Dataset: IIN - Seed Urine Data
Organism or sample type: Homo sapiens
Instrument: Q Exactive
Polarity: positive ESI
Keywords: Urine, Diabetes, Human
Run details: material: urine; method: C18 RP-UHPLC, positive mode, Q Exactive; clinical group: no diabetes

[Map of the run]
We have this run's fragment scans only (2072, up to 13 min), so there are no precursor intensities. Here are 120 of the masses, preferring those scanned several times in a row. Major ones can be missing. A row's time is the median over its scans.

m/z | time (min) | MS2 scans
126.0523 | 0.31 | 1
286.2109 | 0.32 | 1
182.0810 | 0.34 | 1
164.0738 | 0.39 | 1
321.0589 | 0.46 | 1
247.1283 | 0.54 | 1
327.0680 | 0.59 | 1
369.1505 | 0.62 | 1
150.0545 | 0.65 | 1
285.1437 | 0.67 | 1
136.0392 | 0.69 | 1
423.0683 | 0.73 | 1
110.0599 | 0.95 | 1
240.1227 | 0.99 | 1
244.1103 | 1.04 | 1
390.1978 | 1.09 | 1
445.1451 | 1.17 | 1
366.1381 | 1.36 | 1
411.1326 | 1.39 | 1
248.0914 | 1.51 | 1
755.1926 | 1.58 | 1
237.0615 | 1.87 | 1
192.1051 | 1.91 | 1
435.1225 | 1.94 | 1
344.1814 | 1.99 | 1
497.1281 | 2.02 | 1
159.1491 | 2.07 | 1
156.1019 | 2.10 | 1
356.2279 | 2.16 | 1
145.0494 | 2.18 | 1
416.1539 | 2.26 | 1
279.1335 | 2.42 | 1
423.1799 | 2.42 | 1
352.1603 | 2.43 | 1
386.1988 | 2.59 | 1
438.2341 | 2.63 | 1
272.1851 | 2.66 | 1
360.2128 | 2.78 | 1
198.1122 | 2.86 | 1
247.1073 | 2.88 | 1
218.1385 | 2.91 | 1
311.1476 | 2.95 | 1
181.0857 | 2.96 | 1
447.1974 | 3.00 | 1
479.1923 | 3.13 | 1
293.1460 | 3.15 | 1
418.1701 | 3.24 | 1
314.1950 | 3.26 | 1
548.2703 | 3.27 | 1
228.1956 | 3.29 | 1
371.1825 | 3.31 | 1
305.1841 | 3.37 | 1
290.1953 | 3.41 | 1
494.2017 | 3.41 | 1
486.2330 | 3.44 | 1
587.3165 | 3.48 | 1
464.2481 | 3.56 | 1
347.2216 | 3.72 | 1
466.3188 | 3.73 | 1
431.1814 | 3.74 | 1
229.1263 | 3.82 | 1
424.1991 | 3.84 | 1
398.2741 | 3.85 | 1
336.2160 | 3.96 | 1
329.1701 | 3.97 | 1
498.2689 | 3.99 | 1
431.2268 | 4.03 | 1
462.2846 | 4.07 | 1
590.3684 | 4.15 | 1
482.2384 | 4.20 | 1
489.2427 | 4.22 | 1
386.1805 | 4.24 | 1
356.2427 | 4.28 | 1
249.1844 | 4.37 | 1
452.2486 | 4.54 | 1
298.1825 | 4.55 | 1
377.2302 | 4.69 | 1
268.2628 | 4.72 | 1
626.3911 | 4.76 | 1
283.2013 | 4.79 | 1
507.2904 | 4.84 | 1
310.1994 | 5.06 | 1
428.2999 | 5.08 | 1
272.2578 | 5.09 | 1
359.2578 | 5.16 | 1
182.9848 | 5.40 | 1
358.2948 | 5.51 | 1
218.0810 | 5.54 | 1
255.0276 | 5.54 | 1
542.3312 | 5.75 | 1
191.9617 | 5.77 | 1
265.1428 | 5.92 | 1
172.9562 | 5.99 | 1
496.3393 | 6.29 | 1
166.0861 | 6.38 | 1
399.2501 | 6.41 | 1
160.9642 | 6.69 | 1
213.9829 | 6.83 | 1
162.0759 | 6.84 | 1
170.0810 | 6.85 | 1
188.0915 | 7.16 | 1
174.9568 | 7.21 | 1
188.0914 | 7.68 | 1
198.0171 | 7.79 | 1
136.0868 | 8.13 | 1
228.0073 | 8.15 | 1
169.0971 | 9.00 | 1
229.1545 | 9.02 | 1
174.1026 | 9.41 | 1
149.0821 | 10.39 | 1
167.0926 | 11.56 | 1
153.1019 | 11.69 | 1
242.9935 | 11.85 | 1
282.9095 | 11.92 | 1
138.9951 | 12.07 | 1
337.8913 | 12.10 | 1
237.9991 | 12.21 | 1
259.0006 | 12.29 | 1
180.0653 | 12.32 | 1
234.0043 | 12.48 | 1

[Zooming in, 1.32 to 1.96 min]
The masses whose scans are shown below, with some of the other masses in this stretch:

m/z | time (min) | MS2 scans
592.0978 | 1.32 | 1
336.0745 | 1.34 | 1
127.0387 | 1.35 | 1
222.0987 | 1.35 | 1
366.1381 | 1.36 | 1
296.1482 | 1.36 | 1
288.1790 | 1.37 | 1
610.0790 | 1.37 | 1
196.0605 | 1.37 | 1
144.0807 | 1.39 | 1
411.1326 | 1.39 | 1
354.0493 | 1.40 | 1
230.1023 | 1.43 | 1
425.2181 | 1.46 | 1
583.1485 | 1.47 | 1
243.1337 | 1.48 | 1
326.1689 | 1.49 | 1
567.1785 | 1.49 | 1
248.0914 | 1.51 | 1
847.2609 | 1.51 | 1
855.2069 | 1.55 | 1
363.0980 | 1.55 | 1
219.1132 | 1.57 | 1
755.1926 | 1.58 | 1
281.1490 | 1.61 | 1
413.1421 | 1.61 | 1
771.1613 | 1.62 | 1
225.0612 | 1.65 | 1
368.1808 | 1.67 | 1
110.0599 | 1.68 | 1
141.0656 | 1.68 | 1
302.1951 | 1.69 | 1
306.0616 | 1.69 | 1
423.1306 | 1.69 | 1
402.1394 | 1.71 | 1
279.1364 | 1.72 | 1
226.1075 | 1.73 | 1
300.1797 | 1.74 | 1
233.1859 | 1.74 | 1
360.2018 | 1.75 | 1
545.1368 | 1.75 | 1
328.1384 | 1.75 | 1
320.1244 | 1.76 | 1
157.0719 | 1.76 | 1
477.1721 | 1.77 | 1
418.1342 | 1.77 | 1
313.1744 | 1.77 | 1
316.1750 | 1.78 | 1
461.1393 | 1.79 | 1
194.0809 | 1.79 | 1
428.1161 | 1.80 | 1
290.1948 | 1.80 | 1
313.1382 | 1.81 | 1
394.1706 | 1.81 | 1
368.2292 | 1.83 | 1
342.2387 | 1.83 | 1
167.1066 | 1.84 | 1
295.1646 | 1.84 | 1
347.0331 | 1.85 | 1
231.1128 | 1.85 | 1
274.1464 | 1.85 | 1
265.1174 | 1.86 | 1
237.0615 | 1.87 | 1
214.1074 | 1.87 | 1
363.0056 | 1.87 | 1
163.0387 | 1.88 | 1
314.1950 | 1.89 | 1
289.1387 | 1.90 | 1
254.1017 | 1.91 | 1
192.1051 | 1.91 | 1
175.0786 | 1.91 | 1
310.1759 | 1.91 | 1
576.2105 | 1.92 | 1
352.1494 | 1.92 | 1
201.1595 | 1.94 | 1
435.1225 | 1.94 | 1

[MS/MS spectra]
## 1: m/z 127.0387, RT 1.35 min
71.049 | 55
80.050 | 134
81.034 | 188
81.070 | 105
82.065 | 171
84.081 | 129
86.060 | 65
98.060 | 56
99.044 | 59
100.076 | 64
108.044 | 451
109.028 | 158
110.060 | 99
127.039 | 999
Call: Neutral losses: H2O to 109.028, CO to 99.044, CH2O2 to 81.034. By mass alone: 109.028 C6H5O2+, 99.044 C5H7O2+, 81.034 C5H5O+, 71.049 C4H7O+.

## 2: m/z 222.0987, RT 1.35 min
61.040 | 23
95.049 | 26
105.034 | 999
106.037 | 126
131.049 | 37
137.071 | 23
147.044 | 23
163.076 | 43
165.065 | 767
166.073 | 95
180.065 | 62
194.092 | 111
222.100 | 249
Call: Tentatively Isosepiapterin, CCC(=O)C1=Nc2c([nH]c(N)nc2=O)NC1 (C9H11N5O2, [M+H]+). Confidence 0.63. Likely class: Pteridines and derivatives.
Possible structures (probability): Isosepiapterin, CCC(=O)C1=Nc2c([nH]c(N)nc2=O)NC1 as [M+H]+ 63% | Dihydrobiopterin, CC(O)C(O)C1=Nc2c([nH]c(N)nc2=O)NC1 as [M+H-H2O]+ 8% | none of these 29%

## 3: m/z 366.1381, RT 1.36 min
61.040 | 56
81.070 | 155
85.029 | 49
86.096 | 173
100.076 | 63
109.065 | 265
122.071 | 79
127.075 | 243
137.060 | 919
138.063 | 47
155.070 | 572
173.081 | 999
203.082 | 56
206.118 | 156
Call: C14H24NO10+; most likely C14H20O10 as [M+NH4]+. No structure assigned. Confidence 0.76.

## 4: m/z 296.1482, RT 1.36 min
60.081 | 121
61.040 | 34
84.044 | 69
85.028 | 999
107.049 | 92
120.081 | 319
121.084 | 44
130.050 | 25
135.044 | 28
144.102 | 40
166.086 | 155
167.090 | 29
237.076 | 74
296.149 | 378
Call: C15H22NO5+; most likely C15H21NO5 as [M+H]+. No structure assigned. Confidence 0.76.
Possible structures for C15H21NO5 [M+H]+ (probability): 4-hydroxyphenylacetoylcarnitine, C[N+](C)(C)CC(CC(=O)[O-])OC(=O)Cc1ccc(O)cc1 25% | C[N+](C)(C)CC(CC(=O)[O-])OC(=O)Cc1cccc(O)c1 (in silico) 3% | none of these 72%

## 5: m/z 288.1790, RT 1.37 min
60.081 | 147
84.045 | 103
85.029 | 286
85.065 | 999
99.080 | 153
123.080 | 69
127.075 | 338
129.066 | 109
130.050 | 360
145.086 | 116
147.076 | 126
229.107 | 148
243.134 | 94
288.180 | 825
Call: C14H26NO5+; most likely C14H25NO5 as [M+H]+. No structure assigned. Confidence 0.89.
Possible structures for C14H25NO5 [M+H]+ (probability): C[N+](C)(C)CC(CC(=O)[O-])OC(=O)CC1CCCCO1 (in silico) 9% | none of these 91%

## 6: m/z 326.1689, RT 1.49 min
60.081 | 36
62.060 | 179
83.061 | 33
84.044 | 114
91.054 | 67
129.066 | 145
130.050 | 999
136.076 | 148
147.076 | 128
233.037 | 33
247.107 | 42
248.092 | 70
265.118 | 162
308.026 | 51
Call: By mass alone: 147.076 C5H11N2O3+, 130.050 C5H8NO3+, 129.066 C5H9N2O2+, 84.044 C4H6NO+, 62.060 C2H8NO+.

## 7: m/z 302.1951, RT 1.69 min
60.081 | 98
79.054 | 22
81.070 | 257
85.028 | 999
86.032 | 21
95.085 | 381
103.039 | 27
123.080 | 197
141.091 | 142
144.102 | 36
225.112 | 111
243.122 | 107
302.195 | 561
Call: Lipid: CAR 8:1;O (C15H27NO5, [M+H]+). The places of the oxygens and of any double bond are not determined.

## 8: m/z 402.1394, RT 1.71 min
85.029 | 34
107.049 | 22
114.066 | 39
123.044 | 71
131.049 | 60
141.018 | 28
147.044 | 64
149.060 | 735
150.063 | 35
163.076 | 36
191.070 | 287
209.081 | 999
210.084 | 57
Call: C17H24NO10+; most likely C17H20O10 as [M+NH4]+. No structure assigned. Confidence 0.99.
Possible structures for C17H20O10 [M+NH4]+ (probability): O=C1CCC(Cc2ccc(O)c(OC3OC(C(=O)O)C(O)C(O)C3O)c2)O1 18% | O=C1CCC(Cc2ccc(OC3OC(C(=O)O)C(O)C(O)C3O)c(O)c2)O1 10% | none of these 72%

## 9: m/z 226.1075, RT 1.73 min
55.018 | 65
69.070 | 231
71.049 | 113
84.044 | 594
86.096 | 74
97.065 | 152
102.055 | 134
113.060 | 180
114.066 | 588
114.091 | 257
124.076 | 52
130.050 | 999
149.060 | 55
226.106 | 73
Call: Composition C11H16NO4+; not identified further. Confidence 0.99. Likely class: Carboxylic acids and derivatives.

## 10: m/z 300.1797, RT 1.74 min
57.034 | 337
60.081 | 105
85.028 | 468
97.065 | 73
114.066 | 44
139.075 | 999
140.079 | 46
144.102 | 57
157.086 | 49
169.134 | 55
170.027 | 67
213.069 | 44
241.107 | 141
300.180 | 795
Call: CAR 8:2;O, C15H25NO5, [M+H]+; acylcarnitine by its class-specific fragments.

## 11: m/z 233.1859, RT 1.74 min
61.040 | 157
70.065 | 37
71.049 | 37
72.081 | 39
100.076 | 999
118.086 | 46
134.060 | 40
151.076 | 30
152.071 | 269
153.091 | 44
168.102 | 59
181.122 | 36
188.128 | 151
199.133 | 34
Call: C11H25N2O3+; most likely C11H24N2O3 as [M+H]+. No structure assigned. Confidence 0.75.

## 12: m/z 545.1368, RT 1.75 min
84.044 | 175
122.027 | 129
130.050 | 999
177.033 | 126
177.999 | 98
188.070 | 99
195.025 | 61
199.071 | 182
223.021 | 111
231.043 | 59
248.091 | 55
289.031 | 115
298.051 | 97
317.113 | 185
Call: C21H29N4O9S2+; most likely C21H28N4O9S2 as [M+H]+. No structure assigned. Confidence 0.99. Likely class: Carboxylic acids and derivatives.
Possible structures for C21H28N4O9S2 [M+H]+ (probability): NC(CSSCC(NC(=O)CCC(NC(=O)Cc1ccccc1)C(=O)O)C(=O)NCC(=O)O)C(=O)O (in silico) 20% | none of these 80%

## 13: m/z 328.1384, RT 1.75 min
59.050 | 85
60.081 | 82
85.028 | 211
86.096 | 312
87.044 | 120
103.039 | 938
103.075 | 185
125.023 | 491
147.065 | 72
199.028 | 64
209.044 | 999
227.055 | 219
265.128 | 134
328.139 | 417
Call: Composition C15H22NO7+; not identified further. Confidence 0.97.

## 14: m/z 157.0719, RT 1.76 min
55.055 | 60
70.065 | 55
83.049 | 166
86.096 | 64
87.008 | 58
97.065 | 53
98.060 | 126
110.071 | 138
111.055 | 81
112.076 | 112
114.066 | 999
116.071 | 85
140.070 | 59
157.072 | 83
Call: Composition C5H9N4O2+; not identified further. Confidence 1.00.

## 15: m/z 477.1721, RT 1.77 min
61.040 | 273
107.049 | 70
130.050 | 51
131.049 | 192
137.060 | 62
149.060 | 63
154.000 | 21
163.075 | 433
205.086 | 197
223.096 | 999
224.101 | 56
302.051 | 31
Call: Ranked ion formulas (unconfirmed): C19H29N2O12+ 0.26. By mass alone: 130.050 C5H8NO3+, 107.049 C7H7O+.

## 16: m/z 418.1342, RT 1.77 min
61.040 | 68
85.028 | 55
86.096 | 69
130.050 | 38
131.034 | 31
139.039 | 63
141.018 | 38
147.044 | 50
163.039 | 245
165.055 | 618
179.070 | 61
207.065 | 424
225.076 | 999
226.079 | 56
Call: C17H24NO11+; most likely C17H20O11 as [M+NH4]+. No structure assigned. Confidence 0.99.

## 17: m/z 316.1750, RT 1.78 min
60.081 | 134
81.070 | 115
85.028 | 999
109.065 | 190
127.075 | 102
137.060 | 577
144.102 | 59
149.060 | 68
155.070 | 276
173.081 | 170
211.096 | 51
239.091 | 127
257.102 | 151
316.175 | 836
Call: Level 3: CAR 8:2;O2 | C15H25NO6 | [M+H]+.

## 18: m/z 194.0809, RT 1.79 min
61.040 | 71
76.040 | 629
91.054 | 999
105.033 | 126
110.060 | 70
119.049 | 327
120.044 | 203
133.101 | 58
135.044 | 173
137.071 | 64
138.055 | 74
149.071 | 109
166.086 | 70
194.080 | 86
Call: C10H12NO3+; most likely C10H11NO3 as [M+H]+. No structure assigned. Confidence 0.98.
Possible structures for C10H11NO3 [M+H]+ (probability): Phenylacetylglycine, O=C(O)CNC(=O)Cc1ccccc1 49% | none of these 51%

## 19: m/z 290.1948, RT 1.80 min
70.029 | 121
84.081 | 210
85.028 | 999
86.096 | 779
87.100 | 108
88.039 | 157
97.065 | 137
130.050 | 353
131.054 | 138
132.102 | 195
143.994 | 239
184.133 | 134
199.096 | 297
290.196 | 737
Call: Lipid: CAR 7:0;O (C14H27NO5, [M+H]+).

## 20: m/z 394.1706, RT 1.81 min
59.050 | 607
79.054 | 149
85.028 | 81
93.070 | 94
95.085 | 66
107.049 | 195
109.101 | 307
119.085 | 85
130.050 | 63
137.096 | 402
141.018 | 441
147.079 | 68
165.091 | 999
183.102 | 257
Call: C16H28NO10+; most likely C16H24O10 as [M+NH4]+. No structure assigned. Confidence 0.98.

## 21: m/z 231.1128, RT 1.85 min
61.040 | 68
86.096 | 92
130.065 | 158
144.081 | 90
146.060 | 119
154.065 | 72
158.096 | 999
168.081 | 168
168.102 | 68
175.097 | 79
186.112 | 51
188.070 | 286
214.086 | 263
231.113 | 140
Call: Tentative: Tetrahydroharman-3-carboxylic acid (C13H14N2O2, [M+H]+), CC1NC(C(=O)O)Cc2c1[nH]c1ccccc21, or a close isomer. Belongs to Harmala alkaloids.

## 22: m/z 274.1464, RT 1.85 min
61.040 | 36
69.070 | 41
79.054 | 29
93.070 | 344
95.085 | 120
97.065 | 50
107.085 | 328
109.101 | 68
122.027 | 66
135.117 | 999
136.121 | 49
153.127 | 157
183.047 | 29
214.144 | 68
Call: Composition C13H24NO3S+; not identified further. Confidence 0.99.

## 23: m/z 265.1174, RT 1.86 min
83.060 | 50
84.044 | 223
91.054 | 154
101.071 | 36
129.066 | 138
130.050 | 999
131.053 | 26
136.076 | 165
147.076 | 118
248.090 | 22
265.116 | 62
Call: Level 2: Phenylacetylglutamine | C13H16N2O4 | [M+H]+ | NC(=O)CCC(NC(=O)Cc1ccccc1)C(=O)O. Belongs to Organic acids and derivatives / Carboxylic acids and derivatives.

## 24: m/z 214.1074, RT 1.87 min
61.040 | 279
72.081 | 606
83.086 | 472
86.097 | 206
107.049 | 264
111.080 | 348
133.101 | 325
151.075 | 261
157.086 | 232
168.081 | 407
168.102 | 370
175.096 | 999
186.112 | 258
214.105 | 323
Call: Composition C10H16NO4+; not identified further. Confidence 1.00.

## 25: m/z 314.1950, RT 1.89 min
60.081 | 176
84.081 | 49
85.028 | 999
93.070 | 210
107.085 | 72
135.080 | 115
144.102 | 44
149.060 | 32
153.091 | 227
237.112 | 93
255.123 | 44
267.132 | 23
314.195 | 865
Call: Lipid: CAR 9:2;O (C16H27NO5, [M+H]+). Only the carbons, unsaturation and extra oxygens of the chain are known.

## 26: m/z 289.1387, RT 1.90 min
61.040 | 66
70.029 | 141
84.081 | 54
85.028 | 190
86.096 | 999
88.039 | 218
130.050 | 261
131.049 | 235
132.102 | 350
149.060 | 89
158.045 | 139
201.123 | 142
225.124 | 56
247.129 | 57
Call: C12H21N2O6+; most likely C12H20N2O6 as [M+H]+. No structure assigned. Confidence 0.98. Likely class: Carboxylic acids and derivatives.

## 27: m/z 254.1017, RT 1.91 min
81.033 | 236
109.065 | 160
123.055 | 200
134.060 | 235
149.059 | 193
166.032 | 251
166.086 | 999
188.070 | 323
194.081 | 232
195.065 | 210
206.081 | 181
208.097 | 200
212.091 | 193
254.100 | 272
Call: C12H16NO5+; most likely C12H15NO5 as [M+H]+. No structure assigned. Confidence 0.96. Likely class: Carboxylic acids and derivatives.

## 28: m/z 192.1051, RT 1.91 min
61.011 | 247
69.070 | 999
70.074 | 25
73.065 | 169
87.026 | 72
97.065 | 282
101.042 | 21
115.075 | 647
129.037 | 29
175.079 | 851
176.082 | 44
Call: Composition C8H18NO2S+; not identified further. Confidence 1.00.

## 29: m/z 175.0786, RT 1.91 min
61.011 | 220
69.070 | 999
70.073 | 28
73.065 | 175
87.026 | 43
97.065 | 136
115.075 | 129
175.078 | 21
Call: Composition C8H15O2S+; not identified further. Confidence 0.94.

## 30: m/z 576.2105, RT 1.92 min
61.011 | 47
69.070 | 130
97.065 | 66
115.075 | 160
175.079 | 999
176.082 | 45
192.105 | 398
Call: By mass alone: 115.075 C6H11O2+, 97.065 C6H9O+, 69.070 C5H9+.

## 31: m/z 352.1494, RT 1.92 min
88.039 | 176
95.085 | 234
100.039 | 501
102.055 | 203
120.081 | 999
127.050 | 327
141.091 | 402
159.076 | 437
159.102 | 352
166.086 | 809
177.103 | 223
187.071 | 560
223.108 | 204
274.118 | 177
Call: C16H22N3O6+; most likely C16H21N3O6 as [M+H]+. No structure assigned. Confidence 0.95.

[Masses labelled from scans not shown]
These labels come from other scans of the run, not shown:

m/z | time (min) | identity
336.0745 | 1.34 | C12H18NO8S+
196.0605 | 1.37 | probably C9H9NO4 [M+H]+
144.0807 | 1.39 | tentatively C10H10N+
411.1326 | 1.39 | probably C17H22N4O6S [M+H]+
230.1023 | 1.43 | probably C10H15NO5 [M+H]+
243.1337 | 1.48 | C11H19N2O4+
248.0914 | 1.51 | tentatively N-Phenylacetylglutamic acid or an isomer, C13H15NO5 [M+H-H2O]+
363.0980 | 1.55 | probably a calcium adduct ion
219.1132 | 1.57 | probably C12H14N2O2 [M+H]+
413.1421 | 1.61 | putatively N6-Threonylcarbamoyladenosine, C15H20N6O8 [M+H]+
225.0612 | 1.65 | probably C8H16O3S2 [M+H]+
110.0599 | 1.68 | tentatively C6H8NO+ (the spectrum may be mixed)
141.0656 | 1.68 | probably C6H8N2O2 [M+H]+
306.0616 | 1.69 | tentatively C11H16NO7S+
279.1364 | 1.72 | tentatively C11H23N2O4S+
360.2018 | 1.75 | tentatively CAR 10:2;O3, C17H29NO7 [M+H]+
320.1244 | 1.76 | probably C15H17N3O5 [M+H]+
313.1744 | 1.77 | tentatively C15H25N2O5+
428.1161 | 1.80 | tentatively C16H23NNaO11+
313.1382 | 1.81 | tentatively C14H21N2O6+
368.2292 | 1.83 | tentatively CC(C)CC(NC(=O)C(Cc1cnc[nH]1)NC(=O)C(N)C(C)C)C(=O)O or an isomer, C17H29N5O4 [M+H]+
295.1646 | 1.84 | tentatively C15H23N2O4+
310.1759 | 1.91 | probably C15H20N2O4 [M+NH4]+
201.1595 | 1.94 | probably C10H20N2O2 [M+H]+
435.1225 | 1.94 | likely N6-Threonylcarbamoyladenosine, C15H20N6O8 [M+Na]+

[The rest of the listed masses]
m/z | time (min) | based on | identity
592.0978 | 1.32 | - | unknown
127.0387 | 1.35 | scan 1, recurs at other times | unknown (perhaps background, or a peak's tail)
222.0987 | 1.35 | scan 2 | tentatively Isosepiapterin, C9H11N5O2 [M+H]+
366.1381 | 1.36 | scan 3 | probably C14H20O10 [M+NH4]+
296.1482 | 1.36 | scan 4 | probably C15H21NO5 [M+H]+
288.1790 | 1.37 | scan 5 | probably C14H25NO5 [M+H]+
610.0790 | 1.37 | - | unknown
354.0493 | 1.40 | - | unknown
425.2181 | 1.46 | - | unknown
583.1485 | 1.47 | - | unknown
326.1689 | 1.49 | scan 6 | unknown
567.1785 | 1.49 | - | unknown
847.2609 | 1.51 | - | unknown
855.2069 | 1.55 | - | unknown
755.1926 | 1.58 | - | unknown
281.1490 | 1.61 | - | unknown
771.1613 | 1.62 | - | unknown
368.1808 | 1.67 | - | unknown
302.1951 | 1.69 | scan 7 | CAR 8:1;O, C15H27NO5 [M+H]+
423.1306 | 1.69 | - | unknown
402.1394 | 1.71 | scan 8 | probably C17H20O10 [M+NH4]+
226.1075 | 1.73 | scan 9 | C11H16NO4+
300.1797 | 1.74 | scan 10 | CAR 8:2;O, C15H25NO5 [M+H]+
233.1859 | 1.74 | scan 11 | probably C11H24N2O3 [M+H]+
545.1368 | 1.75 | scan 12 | probably C21H28N4O9S2 [M+H]+
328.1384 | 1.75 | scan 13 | C15H22NO7+
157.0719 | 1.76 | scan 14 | C5H9N4O2+
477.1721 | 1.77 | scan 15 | unknown
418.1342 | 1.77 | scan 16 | probably C17H20O11 [M+NH4]+
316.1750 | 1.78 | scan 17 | CAR 8:2;O2, C15H25NO6 [M+H]+
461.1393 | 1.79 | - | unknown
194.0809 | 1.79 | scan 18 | probably C10H11NO3 [M+H]+
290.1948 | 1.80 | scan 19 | CAR 7:0;O, C14H27NO5 [M+H]+
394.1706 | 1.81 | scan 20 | probably C16H24O10 [M+NH4]+
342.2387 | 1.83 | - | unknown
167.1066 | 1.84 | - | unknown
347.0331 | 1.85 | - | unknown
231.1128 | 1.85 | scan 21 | tentatively Tetrahydroharman-3-carboxylic acid or an isomer, C13H14N2O2 [M+H]+
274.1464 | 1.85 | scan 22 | C13H24NO3S+
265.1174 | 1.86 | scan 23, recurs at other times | putatively Phenylacetylglutamine, C13H16N2O4 [M+H]+ (perhaps background, or a peak's tail)
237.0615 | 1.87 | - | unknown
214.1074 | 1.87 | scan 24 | C10H16NO4+
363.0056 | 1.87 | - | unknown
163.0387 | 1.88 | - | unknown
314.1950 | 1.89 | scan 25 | CAR 9:2;O, C16H27NO5 [M+H]+
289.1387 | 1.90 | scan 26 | probably C12H20N2O6 [M+H]+
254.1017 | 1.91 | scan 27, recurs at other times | probably C12H15NO5 [M+H]+ (perhaps background, or a peak's tail)
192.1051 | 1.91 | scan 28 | C8H18NO2S+
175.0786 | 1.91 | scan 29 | C8H15O2S+
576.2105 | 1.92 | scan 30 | unknown
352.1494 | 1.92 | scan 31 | probably C16H21N3O6 [M+H]+